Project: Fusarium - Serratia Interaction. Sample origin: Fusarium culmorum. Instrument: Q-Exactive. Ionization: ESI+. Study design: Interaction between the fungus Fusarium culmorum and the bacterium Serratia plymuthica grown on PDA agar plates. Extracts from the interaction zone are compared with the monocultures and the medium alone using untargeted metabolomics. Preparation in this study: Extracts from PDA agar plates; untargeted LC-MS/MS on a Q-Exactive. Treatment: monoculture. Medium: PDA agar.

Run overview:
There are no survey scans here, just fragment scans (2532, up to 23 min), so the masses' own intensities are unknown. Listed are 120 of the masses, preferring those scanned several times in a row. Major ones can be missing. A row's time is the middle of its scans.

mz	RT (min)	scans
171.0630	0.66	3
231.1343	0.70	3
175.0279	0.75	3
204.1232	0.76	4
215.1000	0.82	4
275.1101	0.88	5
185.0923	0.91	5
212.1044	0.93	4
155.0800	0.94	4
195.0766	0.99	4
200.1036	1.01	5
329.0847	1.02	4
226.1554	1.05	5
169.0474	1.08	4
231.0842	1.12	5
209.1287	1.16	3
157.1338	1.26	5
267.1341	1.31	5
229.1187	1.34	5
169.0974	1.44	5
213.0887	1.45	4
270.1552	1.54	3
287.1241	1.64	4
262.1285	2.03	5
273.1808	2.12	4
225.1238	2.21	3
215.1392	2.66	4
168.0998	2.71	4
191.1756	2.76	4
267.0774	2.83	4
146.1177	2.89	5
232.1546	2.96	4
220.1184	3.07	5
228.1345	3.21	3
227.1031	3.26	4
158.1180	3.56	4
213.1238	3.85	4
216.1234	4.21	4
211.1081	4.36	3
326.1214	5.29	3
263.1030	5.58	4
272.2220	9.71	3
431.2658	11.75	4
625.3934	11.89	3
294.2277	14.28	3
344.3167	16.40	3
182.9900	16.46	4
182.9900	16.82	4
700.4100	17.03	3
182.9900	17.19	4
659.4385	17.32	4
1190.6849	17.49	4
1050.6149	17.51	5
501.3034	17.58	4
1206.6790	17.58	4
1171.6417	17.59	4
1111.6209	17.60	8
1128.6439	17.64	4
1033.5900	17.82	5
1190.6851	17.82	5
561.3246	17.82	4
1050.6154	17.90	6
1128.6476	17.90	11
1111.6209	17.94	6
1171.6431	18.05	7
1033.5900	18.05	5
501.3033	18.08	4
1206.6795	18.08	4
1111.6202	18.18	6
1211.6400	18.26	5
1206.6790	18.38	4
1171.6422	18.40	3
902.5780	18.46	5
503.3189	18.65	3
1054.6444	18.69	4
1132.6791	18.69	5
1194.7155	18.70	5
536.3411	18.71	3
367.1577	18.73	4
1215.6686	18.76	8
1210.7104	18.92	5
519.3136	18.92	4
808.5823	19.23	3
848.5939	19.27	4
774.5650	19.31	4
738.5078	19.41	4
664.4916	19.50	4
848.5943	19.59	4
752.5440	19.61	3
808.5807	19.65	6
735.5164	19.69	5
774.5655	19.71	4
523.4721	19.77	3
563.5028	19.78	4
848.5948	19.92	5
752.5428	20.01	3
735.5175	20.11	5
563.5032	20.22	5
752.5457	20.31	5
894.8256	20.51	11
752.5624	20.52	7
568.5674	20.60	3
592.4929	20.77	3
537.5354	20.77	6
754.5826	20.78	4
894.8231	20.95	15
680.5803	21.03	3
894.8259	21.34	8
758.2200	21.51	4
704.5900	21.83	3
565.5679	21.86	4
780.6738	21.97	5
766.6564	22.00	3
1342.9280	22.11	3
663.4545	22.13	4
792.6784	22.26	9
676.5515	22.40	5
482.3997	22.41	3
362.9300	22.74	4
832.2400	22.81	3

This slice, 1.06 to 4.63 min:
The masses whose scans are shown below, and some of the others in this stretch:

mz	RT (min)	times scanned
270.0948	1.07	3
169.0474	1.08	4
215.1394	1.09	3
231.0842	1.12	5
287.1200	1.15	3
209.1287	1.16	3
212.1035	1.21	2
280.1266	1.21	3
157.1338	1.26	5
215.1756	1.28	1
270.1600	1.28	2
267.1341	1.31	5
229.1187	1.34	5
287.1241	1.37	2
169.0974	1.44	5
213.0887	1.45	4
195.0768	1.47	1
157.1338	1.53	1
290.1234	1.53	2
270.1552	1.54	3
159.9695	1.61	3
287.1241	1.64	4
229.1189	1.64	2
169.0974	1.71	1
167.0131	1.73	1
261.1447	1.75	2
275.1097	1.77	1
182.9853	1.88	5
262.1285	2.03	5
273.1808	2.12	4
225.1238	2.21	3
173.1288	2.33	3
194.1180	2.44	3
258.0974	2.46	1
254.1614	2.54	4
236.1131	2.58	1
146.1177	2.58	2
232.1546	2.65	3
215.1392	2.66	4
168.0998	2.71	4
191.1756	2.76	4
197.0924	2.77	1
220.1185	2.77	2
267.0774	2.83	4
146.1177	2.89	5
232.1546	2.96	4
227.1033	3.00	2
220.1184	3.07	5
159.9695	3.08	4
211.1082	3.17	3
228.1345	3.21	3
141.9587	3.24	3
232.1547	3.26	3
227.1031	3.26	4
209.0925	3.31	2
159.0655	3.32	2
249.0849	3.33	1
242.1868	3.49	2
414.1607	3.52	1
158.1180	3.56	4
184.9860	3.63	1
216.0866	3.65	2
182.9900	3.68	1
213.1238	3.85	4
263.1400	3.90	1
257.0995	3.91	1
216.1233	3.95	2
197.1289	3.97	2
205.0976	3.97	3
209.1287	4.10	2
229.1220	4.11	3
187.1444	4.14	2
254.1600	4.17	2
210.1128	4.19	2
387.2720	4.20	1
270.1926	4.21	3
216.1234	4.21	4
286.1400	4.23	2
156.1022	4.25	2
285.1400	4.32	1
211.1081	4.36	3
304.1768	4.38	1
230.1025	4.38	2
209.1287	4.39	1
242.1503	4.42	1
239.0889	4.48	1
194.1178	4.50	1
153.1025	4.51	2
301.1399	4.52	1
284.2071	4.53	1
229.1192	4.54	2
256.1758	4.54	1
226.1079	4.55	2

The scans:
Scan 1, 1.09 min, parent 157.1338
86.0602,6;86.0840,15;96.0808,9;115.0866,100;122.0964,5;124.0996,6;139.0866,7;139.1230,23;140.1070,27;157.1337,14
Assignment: Likely formula C8H16N2O ([M+H]+, ion C8H17N2O+).
Annotated peaks:
- 157.1337 precursor
- 140.1070 C8H14NO+ (NH3 lost)
- 139.1230 C8H15N2+ (H2O lost)
- 122.0964 C8H12N+ (H2O + NH3 lost)
- 115.0866 C5H11N2O+ (C3H6 lost)
- 96.0808 C6H10N+ (C2H7NO lost)
- 86.0602 C4H8NO+ (C4H9N lost)

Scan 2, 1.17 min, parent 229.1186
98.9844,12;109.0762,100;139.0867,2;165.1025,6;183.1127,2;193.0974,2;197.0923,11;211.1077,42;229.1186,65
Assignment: Likely formula C10H16N2O4 ([M+H]+, ion C10H17N2O4+).
Annotated peaks:
- 229.1186 precursor
- 211.1077 C10H15N2O3+ (H2O lost)
- 197.0923 C9H13N2O3+ (CH4O lost)
- 165.1025 C9H13N2O+ (CH2O2 + H2O lost)
- 109.0762 C6H9N2+

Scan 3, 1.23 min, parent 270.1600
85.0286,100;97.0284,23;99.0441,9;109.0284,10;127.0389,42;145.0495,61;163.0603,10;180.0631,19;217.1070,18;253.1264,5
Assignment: Formula: undetermined. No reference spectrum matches.

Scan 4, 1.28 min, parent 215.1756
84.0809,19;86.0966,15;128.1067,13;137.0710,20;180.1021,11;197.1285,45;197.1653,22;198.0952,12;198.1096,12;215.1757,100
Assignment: Likely formula C11H22N2O2 ([M+H]+, ion C11H23N2O2+).

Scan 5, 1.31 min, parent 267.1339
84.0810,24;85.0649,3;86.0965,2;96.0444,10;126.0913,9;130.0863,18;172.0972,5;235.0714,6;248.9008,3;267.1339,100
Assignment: Likely formula C13H18N2O4 ([M+H]+, ion C13H19N2O4+). Likely class: Carboxylic acids and derivatives.
Annotated peaks:
- 267.1339 precursor
- 172.0972 C8H14NO3+ (C5H5NO lost)
- 130.0863 C6H12NO2+
- 126.0913 C7H12NO+
- 96.0444 C5H6NO+
- 86.0965 C5H12N+
- 85.0649 C5H9O+
- 84.0810 C5H10N+
Possible structures for C13H18N2O4 [M+H]+ (probability):
- CC(=O)NC(CCCCn1ccc(=O)cc1)C(=O)O (in silico): 12%
- CC(=O)NC(CCCC[n+]1cccc(O)c1)C(=O)[O-] (in silico): 3%
- other: 85%

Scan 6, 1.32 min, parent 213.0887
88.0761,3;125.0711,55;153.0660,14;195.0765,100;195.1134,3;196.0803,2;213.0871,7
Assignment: By mass alone: 153.0660 C7H9N2O2+, 125.0711 C6H9N2O+. Formula: undetermined. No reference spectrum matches.

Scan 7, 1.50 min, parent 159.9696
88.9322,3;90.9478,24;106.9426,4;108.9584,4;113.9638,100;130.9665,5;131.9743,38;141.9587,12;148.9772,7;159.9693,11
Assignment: Reads as inorganic or metal-containing ion.

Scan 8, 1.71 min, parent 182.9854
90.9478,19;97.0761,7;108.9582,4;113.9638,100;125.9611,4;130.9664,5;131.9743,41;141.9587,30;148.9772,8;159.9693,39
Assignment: Reads as inorganic or metal-containing ion.

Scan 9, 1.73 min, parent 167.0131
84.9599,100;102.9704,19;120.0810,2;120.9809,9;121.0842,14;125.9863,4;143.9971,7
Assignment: Reads as inorganic or metal-containing ion.

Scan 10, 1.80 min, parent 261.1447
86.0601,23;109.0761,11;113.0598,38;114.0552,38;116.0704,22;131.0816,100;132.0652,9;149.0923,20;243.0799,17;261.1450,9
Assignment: [M+H]+ of C11H20N2O5, probably CC(=CC(=O)N(O)CCCC(N)C(=O)O)CCO. Likely class: Carboxylic acids and derivatives.
Annotated peaks:
- 261.1450 precursor
- 149.0923 C5H13N2O3+
- 132.0652 C5H10NO3+
- 131.0816 C5H11N2O2+
- 116.0704 C5H10NO2+
- 114.0552 C5H8NO2+
- 113.0598 C6H9O2+
- 109.0761 C6H9N2+
- 86.0601 C4H8NO+
Possible structures for C11H20N2O5 [M+H]+ (probability):
- CC(=CC(=O)N(O)CCCC(N)C(=O)O)CCO: 75%
- other: 25%

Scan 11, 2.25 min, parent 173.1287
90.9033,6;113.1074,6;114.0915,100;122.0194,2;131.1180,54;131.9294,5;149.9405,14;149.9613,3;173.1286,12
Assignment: [M+H]+ of C8H16N2O2, probably N-(4-acetamidobutyl)acetamide, CC(=O)NCCCCNC(C)=O. Likely class: Carboxylic acids and derivatives.
Annotated peaks:
- 173.1286 precursor
- 131.1180 C6H15N2O+ (C2H2O lost)
- 114.0915 C6H12NO+ (C2H5NO lost)
- 113.1074 C6H13N2+ (C2H4O2 lost)
Possible structures for C8H16N2O2 [M+H]+ (probability):
- N-(4-acetamidobutyl)acetamide, CC(=O)NCCCCNC(C)=O: 76%
- other: 24%

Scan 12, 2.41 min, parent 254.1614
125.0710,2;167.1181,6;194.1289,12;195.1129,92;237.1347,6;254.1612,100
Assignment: Tentatively Verpacamide A, NC(N)=NCCCC1NC(=O)C2CCCN2C1=O or a related isomer (C11H19N5O2, [M+H]+). Likely class: Carboxylic acids and derivatives.
Annotated peaks:
- 254.1612 precursor
- 237.1347 C11H17N4O2+ (NH3 lost)
- 195.1129 C10H15N2O2+ (CH5N3 lost)
- 194.1289 C10H16N3O+ (CH4N2O lost)
- 167.1181 C9H15N2O+ (C2H5N3O lost)

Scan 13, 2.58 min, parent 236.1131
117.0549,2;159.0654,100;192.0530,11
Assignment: Tentatively triacetin, CC(=O)OCC(COC(C)=O)OC(C)=O or a related isomer (C9H14O6, [M+NH4]+).
Annotated peaks:
- 159.0654 C7H11O4+ (C2H7NO2 lost)
Possible structures for C9H14O6 [M+NH4]+ (probability):
- triacetin, CC(=O)OCC(COC(C)=O)OC(C)=O: 48%
- other: 52%

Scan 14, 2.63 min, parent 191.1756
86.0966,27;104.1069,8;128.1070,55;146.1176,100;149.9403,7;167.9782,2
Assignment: Likely formula C9H19NO2 ([M+NH4]+, ion C9H23N2O2+).
Annotated peaks:
- 146.1176 C7H16NO2+ (C2H7N lost)
- 128.1070 C7H14NO+
- 104.1069 C5H14NO+ (C4H9NO lost)
- 86.0966 C5H12N+
Possible structures for C9H19NO2 [M+NH4]+ (probability):
- N-(5-hydroxypentyl)butanamide, CCCC(=O)NCCCCCO: 43%
- other: 57%

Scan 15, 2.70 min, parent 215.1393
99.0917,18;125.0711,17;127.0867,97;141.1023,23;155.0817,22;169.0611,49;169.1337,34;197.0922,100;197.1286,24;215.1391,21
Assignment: Likely formula C10H18N2O3 ([M+H]+, ion C10H19N2O3+).
Annotated peaks:
- 215.1391 precursor
- 197.1286 C10H17N2O2+ (H2O lost)
- 169.1337 C9H17N2O+ (CH2O2 lost)
- 155.0817 C7H11N2O2+ (C3H8O lost)
- 141.1023 C7H13N2O+ (C3H6O2 lost)
- 127.0867 C6H11N2O+ (C4H8O2 lost)
- 125.0711 C6H9N2O+ (C4H10O2 lost)
- 99.0917 C5H11N2+

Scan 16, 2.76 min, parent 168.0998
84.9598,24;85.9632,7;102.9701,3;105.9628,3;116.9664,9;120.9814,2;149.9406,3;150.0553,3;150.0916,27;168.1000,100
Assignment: The ion is C7H15NNaO2+. This ion alone may not settle the call.

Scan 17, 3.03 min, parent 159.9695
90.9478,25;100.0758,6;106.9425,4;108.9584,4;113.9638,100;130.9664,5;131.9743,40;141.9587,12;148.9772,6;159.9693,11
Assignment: Reads as inorganic or metal-containing ion.

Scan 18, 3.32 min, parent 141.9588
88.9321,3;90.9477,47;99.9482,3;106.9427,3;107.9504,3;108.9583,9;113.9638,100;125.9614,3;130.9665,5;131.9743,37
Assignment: Reads as inorganic or metal-containing ion.

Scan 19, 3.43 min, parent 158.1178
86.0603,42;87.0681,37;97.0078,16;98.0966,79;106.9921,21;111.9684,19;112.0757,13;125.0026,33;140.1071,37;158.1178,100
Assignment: Likely formula C8H15NO2 ([M+H]+, ion C8H16NO2+).
Annotated peaks:
- 158.1178 precursor
- 140.1071 C8H14NO+ (H2O lost)
- 112.0757 C6H10NO+ (C2H6O lost)
- 98.0966 C6H12N+ (C2H4O2 lost)
- 86.0603 C4H8NO+ (C4H8O lost)

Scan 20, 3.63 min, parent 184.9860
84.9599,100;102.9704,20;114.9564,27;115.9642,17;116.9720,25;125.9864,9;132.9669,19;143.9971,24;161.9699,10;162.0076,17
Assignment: Reads as inorganic or metal-containing ion.

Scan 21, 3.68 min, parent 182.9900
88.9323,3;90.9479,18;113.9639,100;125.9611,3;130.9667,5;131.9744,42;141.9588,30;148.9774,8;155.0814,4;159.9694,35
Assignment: Reads as inorganic or metal-containing ion.

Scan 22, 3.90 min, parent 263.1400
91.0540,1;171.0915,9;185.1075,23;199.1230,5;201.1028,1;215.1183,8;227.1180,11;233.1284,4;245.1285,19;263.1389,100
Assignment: Likely formula C14H18N2O3 ([M+H]+, ion C14H19N2O3+).
Annotated peaks:
- 263.1389 precursor
- 245.1285 C14H17N2O2+ (H2O lost)
- 233.1284 C13H17N2O2+ (CH2O lost)
- 227.1180 C14H15N2O+ (2 H2O lost)
- 215.1183 C13H15N2O+ (CH4O2 lost)
- 201.1028 C12H13N2O+ (C2H6O2 lost)
- 199.1230 C13H15N2+ (CH2O2 + H2O lost)
- 185.1075 C12H13N2+ (C2H6O3 lost)
- 171.0915 C11H11N2+ (C3H8O3 lost)
- 91.0540 C7H7+

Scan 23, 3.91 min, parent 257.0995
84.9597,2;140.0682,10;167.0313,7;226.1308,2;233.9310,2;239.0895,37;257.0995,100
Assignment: Tentative composition C10H18NaO6+.
Annotated peaks:
- 257.0995 precursor
- 239.0895 C10H16NaO5+ (H2O lost)
- 167.0313 C6H8NaO4+ (C4H10O2 lost)

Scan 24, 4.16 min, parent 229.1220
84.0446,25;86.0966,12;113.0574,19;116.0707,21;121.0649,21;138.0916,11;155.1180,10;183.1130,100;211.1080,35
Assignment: By mass alone: 121.0649 C8H9O+, 86.0966 C5H12N+. Formula: undetermined. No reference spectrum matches.

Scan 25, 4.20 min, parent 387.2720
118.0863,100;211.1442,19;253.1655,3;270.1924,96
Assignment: Tentative composition C17H35N6O4+.
Annotated peaks:
- 270.1924 C12H24N5O2+
- 211.1442 C11H19N2O2+
- 118.0863 C5H12NO2+

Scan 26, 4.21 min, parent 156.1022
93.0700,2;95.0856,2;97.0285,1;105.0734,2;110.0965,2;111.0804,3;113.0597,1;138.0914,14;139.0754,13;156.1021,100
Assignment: The ion is C8H14NO2+.
Annotated peaks:
- 156.1021 precursor
- 139.0754 C8H11O2+ (NH3 lost)
- 138.0914 C8H12NO+ (H2O lost)
- 113.0597 C6H9O2+ (C2H5N lost)
- 111.0804 C7H11O+ (CH3NO lost)
- 110.0965 C7H12N+ (CH2O2 lost)
- 97.0285 C5H5O2+ (C3H9N lost)
- 95.0856 C7H11+ (CH3NO2 lost)
- 93.0700 C7H9+ (CH5NO2 lost)

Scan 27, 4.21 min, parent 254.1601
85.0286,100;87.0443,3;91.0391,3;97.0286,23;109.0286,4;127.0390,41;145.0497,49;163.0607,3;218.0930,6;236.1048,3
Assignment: Likely formula C10H20O6 ([M+NH4]+, ion C10H24NO6+).
Annotated peaks:
- 127.0390 C6H7O3+
- 109.0286 C6H5O2+
- 97.0286 C5H5O2+
- 85.0286 C4H5O2+
Possible structures for C10H20O6 [M+NH4]+ (probability):
- Butyl-a-glucopyranoside, CCCCOC1OC(CO)C(O)C(O)C1O: 15%
- 2-butan-2-yloxy-6-(hydroxymethyl)oxane-3,4,5-triol, CCC(C)OC1OC(CO)C(O)C(O)C1O: 9%
- 2-(hydroxymethyl)-6-(2-methylpropoxy)oxane-3,4,5-triol, CC(C)COC1OC(CO)C(O)C(O)C1O: 7%
- n-butyl-beta-d-fructopyranoside, CCCCOC1(CO)OCC(O)C(O)C1O: 3%
- other: 66%

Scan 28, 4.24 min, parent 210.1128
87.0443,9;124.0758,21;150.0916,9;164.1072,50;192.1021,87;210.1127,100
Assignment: Likely formula C11H15NO3 ([M+H]+, ion C11H16NO3+).
Annotated peaks:
- 210.1127 precursor
- 192.1021 C11H14NO2+ (H2O lost)
- 164.1072 C10H14NO+ (CH2O2 lost)
- 150.0916 C9H12NO+ (C2H4O2 lost)
- 124.0758 C7H10NO+ (C4H6O2 lost)
- 87.0443 C4H7O2+

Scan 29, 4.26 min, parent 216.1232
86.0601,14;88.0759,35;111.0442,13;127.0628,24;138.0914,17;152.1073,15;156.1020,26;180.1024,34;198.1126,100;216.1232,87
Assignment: Likely formula C10H17NO4 ([M+H]+, ion C10H18NO4+).
Annotated peaks:
- 216.1232 precursor
- 198.1126 C10H16NO3+ (H2O lost)
- 180.1024 C10H14NO2+ (2 H2O lost)
- 156.1020 C8H14NO2+ (C2H4O2 lost)
- 152.1073 C9H14NO+ (CH2O2 + H2O lost)
- 138.0914 C8H12NO+ (C2H6O3 lost)
- 111.0442 C6H7O2+
- 88.0759 C4H10NO+
- 86.0601 C4H8NO+

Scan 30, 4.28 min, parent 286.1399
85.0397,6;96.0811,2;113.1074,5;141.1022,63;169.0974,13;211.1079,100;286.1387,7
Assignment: Likely formula C12H19N3O5 ([M+H]+, ion C12H20N3O5+). Likely class: Carboxylic acids and derivatives.
Annotated peaks:
- 286.1387 precursor
- 211.1079 C10H15N2O3+ (C2H5NO2 lost)
- 169.0974 C8H13N2O2+
- 141.1022 C7H13N2O+
- 113.1074 C6H13N2+
- 85.0397 C3H5N2O+
Possible structures for C12H19N3O5 [M+H]+ (probability):
- CC(C)CC1NC(=O)C(CC(=O)NCC(=O)O)NC1=O (in silico): 20%
- other: 80%

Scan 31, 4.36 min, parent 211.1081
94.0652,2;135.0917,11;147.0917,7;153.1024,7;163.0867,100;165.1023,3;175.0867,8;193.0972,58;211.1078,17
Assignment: Likely formula C10H14N2O3 ([M+H]+, ion C10H15N2O3+).
Annotated peaks:
- 211.1078 precursor
- 193.0972 C10H13N2O2+ (H2O lost)
- 175.0867 C10H11N2O+ (2 H2O lost)
- 163.0867 C9H11N2O+ (CH4O2 lost)
- 153.1024 C8H13N2O+ (C2H2O2 lost)
- 147.0917 C9H11N2+ (CH2O2 + H2O lost)
- 135.0917 C8H11N2+ (C2H4O3 lost)

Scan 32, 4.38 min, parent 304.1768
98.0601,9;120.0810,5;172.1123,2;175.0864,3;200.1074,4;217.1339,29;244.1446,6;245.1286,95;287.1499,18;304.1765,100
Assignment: Likely N=C(N)NCCCC1NC(=O)C(Cc2ccccc2)NC1=O or a close isomer (C15H21N5O2, [M+H]+). Likely class: Carboxylic acids and derivatives.
Annotated peaks:
- 304.1765 precursor
- 287.1499 C15H19N4O2+ (NH3 lost)
- 245.1286 C14H17N2O2+ (CH5N3 lost)
- 244.1446 C14H18N3O+ (CH4N2O lost)
- 217.1339 C13H17N2O+ (C2H5N3O lost)
- 120.0810 C8H10N+
- 98.0601 C5H8NO+

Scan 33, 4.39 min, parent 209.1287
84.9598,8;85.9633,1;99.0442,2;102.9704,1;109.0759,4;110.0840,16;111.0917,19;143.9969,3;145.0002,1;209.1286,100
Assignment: The ion is C11H17N2O2+. Likely class: Azoles.
Annotated peaks:
- 209.1286 precursor
- 111.0917 C6H11N2+ (C5H6O2 lost)
- 109.0759 C6H9N2+
- 99.0442 C5H7O2+

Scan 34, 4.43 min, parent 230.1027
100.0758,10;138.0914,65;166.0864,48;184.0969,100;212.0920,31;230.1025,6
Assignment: Likely formula C10H15NO5 ([M+H]+, ion C10H16NO5+). Likely class: Carboxylic acids and derivatives.
Annotated peaks:
- 230.1025 precursor
- 212.0920 C10H14NO4+ (H2O lost)
- 184.0969 C9H14NO3+ (CH2O2 lost)
- 166.0864 C9H12NO2+ (CH2O2 + H2O lost)
- 138.0914 C8H12NO+ (C2H4O4 lost)
- 100.0758 C5H10NO+
Possible structures for C10H15NO5 [M+H]+ (probability):
- 2-(2-oxopiperidin-1-yl)pentanedioic acid, O=C(O)CCC(C(=O)O)N1CCCCC1=O: 44%
- CC(C)C(C(=O)O)N1C(=O)CCC1C(=O)O (in silico): 8%
- other: 48%

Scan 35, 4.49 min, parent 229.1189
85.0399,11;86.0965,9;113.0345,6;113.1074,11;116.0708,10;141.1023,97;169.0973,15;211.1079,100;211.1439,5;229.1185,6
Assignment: Likely formula C10H16N2O4 ([M+H]+, ion C10H17N2O4+). Likely class: Carboxylic acids and derivatives.
Annotated peaks:
- 229.1185 precursor
- 211.1079 C10H15N2O3+ (H2O lost)
- 169.0973 C8H13N2O2+ (C2H4O2 lost)
- 141.1023 C7H13N2O+ (C3H4O3 lost)
- 116.0708 C5H10NO2+
- 113.1074 C6H13N2+
- 113.0345 C4H5N2O2+
- 86.0965 C5H12N+
- 85.0399 C3H5N2O+
Possible structures for C10H16N2O4 [M+H]+ (probability):
- CC(C)CC1NC(=O)C(CC(=O)O)NC1=O: 21%
- 2-(5-butan-2-yl-3,6-dioxopiperazin-2-yl)acetic acid, CCC(C)C1NC(=O)C(CC(=O)O)NC1=O (in silico): 4%
- other: 75%

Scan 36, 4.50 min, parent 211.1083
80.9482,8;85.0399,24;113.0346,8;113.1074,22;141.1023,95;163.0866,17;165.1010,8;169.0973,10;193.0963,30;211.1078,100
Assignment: The ion is C10H15N2O3+.
Annotated peaks:
- 211.1078 precursor
- 169.0973 C8H13N2O2+ (C2H2O lost)
- 163.0866 C9H11N2O+ (CH4O2 lost)
- 141.1023 C7H13N2O+ (C3H2O2 lost)
- 113.1074 C6H13N2+ (C4H2O3 lost)
- 113.0346 C4H5N2O2+ (C6H10O lost)
- 85.0399 C3H5N2O+

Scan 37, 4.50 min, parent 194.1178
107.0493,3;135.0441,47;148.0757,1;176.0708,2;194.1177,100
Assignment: The ion is C11H16NO2+.
Annotated peaks:
- 194.1177 precursor
- 135.0441 C8H7O2+ (C3H9N lost)
- 107.0493 C7H7O+ (C4H9NO lost)

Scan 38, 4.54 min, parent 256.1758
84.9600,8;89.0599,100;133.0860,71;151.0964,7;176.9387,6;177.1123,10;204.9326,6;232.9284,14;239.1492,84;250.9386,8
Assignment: [M+NH4]+ of C10H22O6, probably pentaethylene glycol, OCCOCCOCCOCCOCCO. Likely class: Organooxygen compounds.
Annotated peaks:
- 239.1492 C10H23O6+ (NH3 lost)
- 177.1123 C8H17O4+
- 151.0964 C6H15O4+
- 133.0860 C6H13O3+
- 89.0599 C4H9O2+
Possible structures for C10H22O6 [M+NH4]+ (probability):
- pentaethylene glycol, OCCOCCOCCOCCOCCO: 90%
- other: 10%

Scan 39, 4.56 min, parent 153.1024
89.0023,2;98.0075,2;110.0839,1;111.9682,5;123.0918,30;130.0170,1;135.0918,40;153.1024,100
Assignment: Likely formula C8H12N2O ([M+H]+, ion C8H13N2O+).
Annotated peaks:
- 153.1024 precursor
- 135.0918 C8H11N2+ (H2O lost)
- 123.0918 C7H11N2+ (CH2O lost)

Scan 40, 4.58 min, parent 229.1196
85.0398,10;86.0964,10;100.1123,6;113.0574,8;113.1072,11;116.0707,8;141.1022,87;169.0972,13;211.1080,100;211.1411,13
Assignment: Likely formula C10H16N2O4 ([M+H]+, ion C10H17N2O4+). Likely class: Carboxylic acids and derivatives.
Annotated peaks:
- 211.1080 C10H15N2O3+ (H2O lost)
- 169.0972 C8H13N2O2+ (C2H4O2 lost)
- 141.1022 C7H13N2O+ (C3H4O3 lost)
- 116.0707 C5H10NO2+
- 113.1072 C6H13N2+
- 100.1123 C6H14N+
- 86.0964 C5H12N+
- 85.0398 C3H5N2O+
Possible structures for C10H16N2O4 [M+H]+ (probability):
- CC(C)CC1NC(=O)C(CC(=O)O)NC1=O: 17%
- 2-(5-butan-2-yl-3,6-dioxopiperazin-2-yl)acetic acid, CCC(C)C1NC(=O)C(CC(=O)O)NC1=O (in silico): 4%
- other: 79%

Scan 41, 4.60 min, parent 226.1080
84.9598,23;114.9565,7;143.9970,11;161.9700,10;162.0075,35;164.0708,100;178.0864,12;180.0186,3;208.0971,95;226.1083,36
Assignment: Likely formula C11H15NO4 ([M+H]+, ion C11H16NO4+).
Annotated peaks:
- 226.1083 precursor
- 208.0971 C11H14NO3+ (H2O lost)
- 178.0864 C10H12NO2+ (CH4O2 lost)
- 164.0708 C9H10NO2+ (C2H6O2 lost)

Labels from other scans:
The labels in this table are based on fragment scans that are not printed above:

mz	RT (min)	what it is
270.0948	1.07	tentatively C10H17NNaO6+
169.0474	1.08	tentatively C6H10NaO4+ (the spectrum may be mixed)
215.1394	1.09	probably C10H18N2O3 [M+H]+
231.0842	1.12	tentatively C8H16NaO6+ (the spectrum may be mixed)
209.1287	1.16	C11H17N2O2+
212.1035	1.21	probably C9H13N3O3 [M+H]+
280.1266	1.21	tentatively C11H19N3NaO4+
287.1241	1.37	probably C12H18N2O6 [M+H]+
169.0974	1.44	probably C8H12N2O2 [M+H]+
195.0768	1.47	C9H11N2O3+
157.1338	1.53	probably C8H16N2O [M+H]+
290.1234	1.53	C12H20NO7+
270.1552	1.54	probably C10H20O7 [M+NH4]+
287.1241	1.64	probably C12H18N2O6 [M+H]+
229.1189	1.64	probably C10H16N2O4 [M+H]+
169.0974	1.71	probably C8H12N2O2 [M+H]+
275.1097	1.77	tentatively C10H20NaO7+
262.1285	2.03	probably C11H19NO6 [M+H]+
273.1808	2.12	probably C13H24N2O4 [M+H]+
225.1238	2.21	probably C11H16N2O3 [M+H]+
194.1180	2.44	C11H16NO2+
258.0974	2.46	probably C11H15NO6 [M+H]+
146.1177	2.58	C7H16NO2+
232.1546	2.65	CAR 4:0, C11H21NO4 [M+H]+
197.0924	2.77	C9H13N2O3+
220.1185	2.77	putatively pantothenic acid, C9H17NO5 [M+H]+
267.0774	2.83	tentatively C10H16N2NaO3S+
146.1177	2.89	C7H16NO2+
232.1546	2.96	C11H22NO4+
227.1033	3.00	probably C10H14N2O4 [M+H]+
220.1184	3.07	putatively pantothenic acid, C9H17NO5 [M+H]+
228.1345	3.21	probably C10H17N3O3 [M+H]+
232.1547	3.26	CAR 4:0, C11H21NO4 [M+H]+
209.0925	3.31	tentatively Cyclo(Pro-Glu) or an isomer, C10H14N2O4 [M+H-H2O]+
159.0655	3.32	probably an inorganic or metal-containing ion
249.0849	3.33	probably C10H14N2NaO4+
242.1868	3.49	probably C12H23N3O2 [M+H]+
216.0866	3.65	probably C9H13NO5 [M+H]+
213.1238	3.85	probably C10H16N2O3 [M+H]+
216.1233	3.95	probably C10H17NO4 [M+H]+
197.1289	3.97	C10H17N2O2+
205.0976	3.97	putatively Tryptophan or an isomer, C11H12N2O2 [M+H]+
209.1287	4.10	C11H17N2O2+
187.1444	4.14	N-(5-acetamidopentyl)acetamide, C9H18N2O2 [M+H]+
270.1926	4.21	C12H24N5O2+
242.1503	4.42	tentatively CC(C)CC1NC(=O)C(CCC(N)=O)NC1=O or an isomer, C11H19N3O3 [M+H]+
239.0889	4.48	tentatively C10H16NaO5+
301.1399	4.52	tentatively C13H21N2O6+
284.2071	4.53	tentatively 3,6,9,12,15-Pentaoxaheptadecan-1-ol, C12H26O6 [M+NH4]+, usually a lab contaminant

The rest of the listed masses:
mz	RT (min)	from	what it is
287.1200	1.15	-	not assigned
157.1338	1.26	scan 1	probably C8H16N2O [M+H]+
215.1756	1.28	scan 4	probably C11H22N2O2 [M+H]+
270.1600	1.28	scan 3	not assigned
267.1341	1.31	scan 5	probably C13H18N2O4 [M+H]+
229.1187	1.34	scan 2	probably C10H16N2O4 [M+H]+
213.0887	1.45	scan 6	not assigned
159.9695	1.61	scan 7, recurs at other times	probably an inorganic or metal-containing ion (perhaps background, or a peak's tail)
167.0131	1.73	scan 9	probably an inorganic or metal-containing ion
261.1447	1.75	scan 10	likely CC(=CC(=O)N(O)CCCC(N)C(=O)O)CCO, C11H20N2O5 [M+H]+
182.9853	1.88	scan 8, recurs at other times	probably an inorganic or metal-containing ion (perhaps background, or a peak's tail)
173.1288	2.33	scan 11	likely N-(4-acetamidobutyl)acetamide, C8H16N2O2 [M+H]+
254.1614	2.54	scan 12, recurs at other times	tentatively Verpacamide A or an isomer, C11H19N5O2 [M+H]+ (perhaps background, or a peak's tail)
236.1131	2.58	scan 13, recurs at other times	tentatively triacetin or an isomer, C9H14O6 [M+NH4]+ (perhaps background, or a peak's tail)
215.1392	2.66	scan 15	probably C10H18N2O3 [M+H]+
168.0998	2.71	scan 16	probably C7H15NNaO2+
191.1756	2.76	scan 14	probably C9H19NO2 [M+NH4]+
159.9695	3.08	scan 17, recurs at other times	probably an inorganic or metal-containing ion (perhaps background, or a peak's tail)
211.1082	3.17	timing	probably [M+H-NH3]+ of the molecule that gives 228.1345 (C10H17N3O3)
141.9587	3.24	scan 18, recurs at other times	probably an inorganic or metal-containing ion (perhaps background, or a peak's tail)
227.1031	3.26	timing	probably [M+H]+ of the molecule that gives 209.0925 (tentatively Cyclo(Pro-Glu) or an isomer)
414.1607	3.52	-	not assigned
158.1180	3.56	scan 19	probably C8H15NO2 [M+H]+
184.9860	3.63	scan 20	probably an inorganic or metal-containing ion
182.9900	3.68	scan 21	probably an inorganic or metal-containing ion
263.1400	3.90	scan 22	probably C14H18N2O3 [M+H]+
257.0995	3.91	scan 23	tentatively C10H18NaO6+
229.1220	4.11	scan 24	not assigned
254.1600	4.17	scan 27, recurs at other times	probably C10H20O6 [M+NH4]+ (perhaps background, or a peak's tail)
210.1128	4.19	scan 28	probably C11H15NO3 [M+H]+
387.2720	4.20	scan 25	tentatively C17H35N6O4+
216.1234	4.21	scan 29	probably C10H17NO4 [M+H]+
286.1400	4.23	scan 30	probably C12H19N3O5 [M+H]+
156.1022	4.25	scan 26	C8H14NO2+
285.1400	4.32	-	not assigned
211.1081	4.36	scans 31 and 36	probably C10H14N2O3 [M+H]+
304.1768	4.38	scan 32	likely N=C(N)NCCCC1NC(=O)C(Cc2ccccc2)NC1=O or an isomer, C15H21N5O2 [M+H]+
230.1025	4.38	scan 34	probably C10H15NO5 [M+H]+
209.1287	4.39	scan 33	C11H17N2O2+
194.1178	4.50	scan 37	C11H16NO2+
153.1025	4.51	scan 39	probably C8H12N2O [M+H]+
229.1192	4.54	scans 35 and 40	probably C10H16N2O4 [M+H]+
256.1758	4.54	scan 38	likely pentaethylene glycol, C10H22O6 [M+NH4]+, usually a lab contaminant
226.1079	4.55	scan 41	probably C11H15NO4 [M+H]+

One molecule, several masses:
- At 3.21 min, 2 masses probably come from one molecule, C10H17N3O3: 228.1345 [M+H]+ and 211.1082 [M+H-NH3]+.
- At 3.31 min, 2 masses probably come from one molecule, tentatively Cyclo(Pro-Glu) or an isomer (C10H14N2O4): 209.0925 [M+H-H2O]+ and 227.1031 [M+H]+.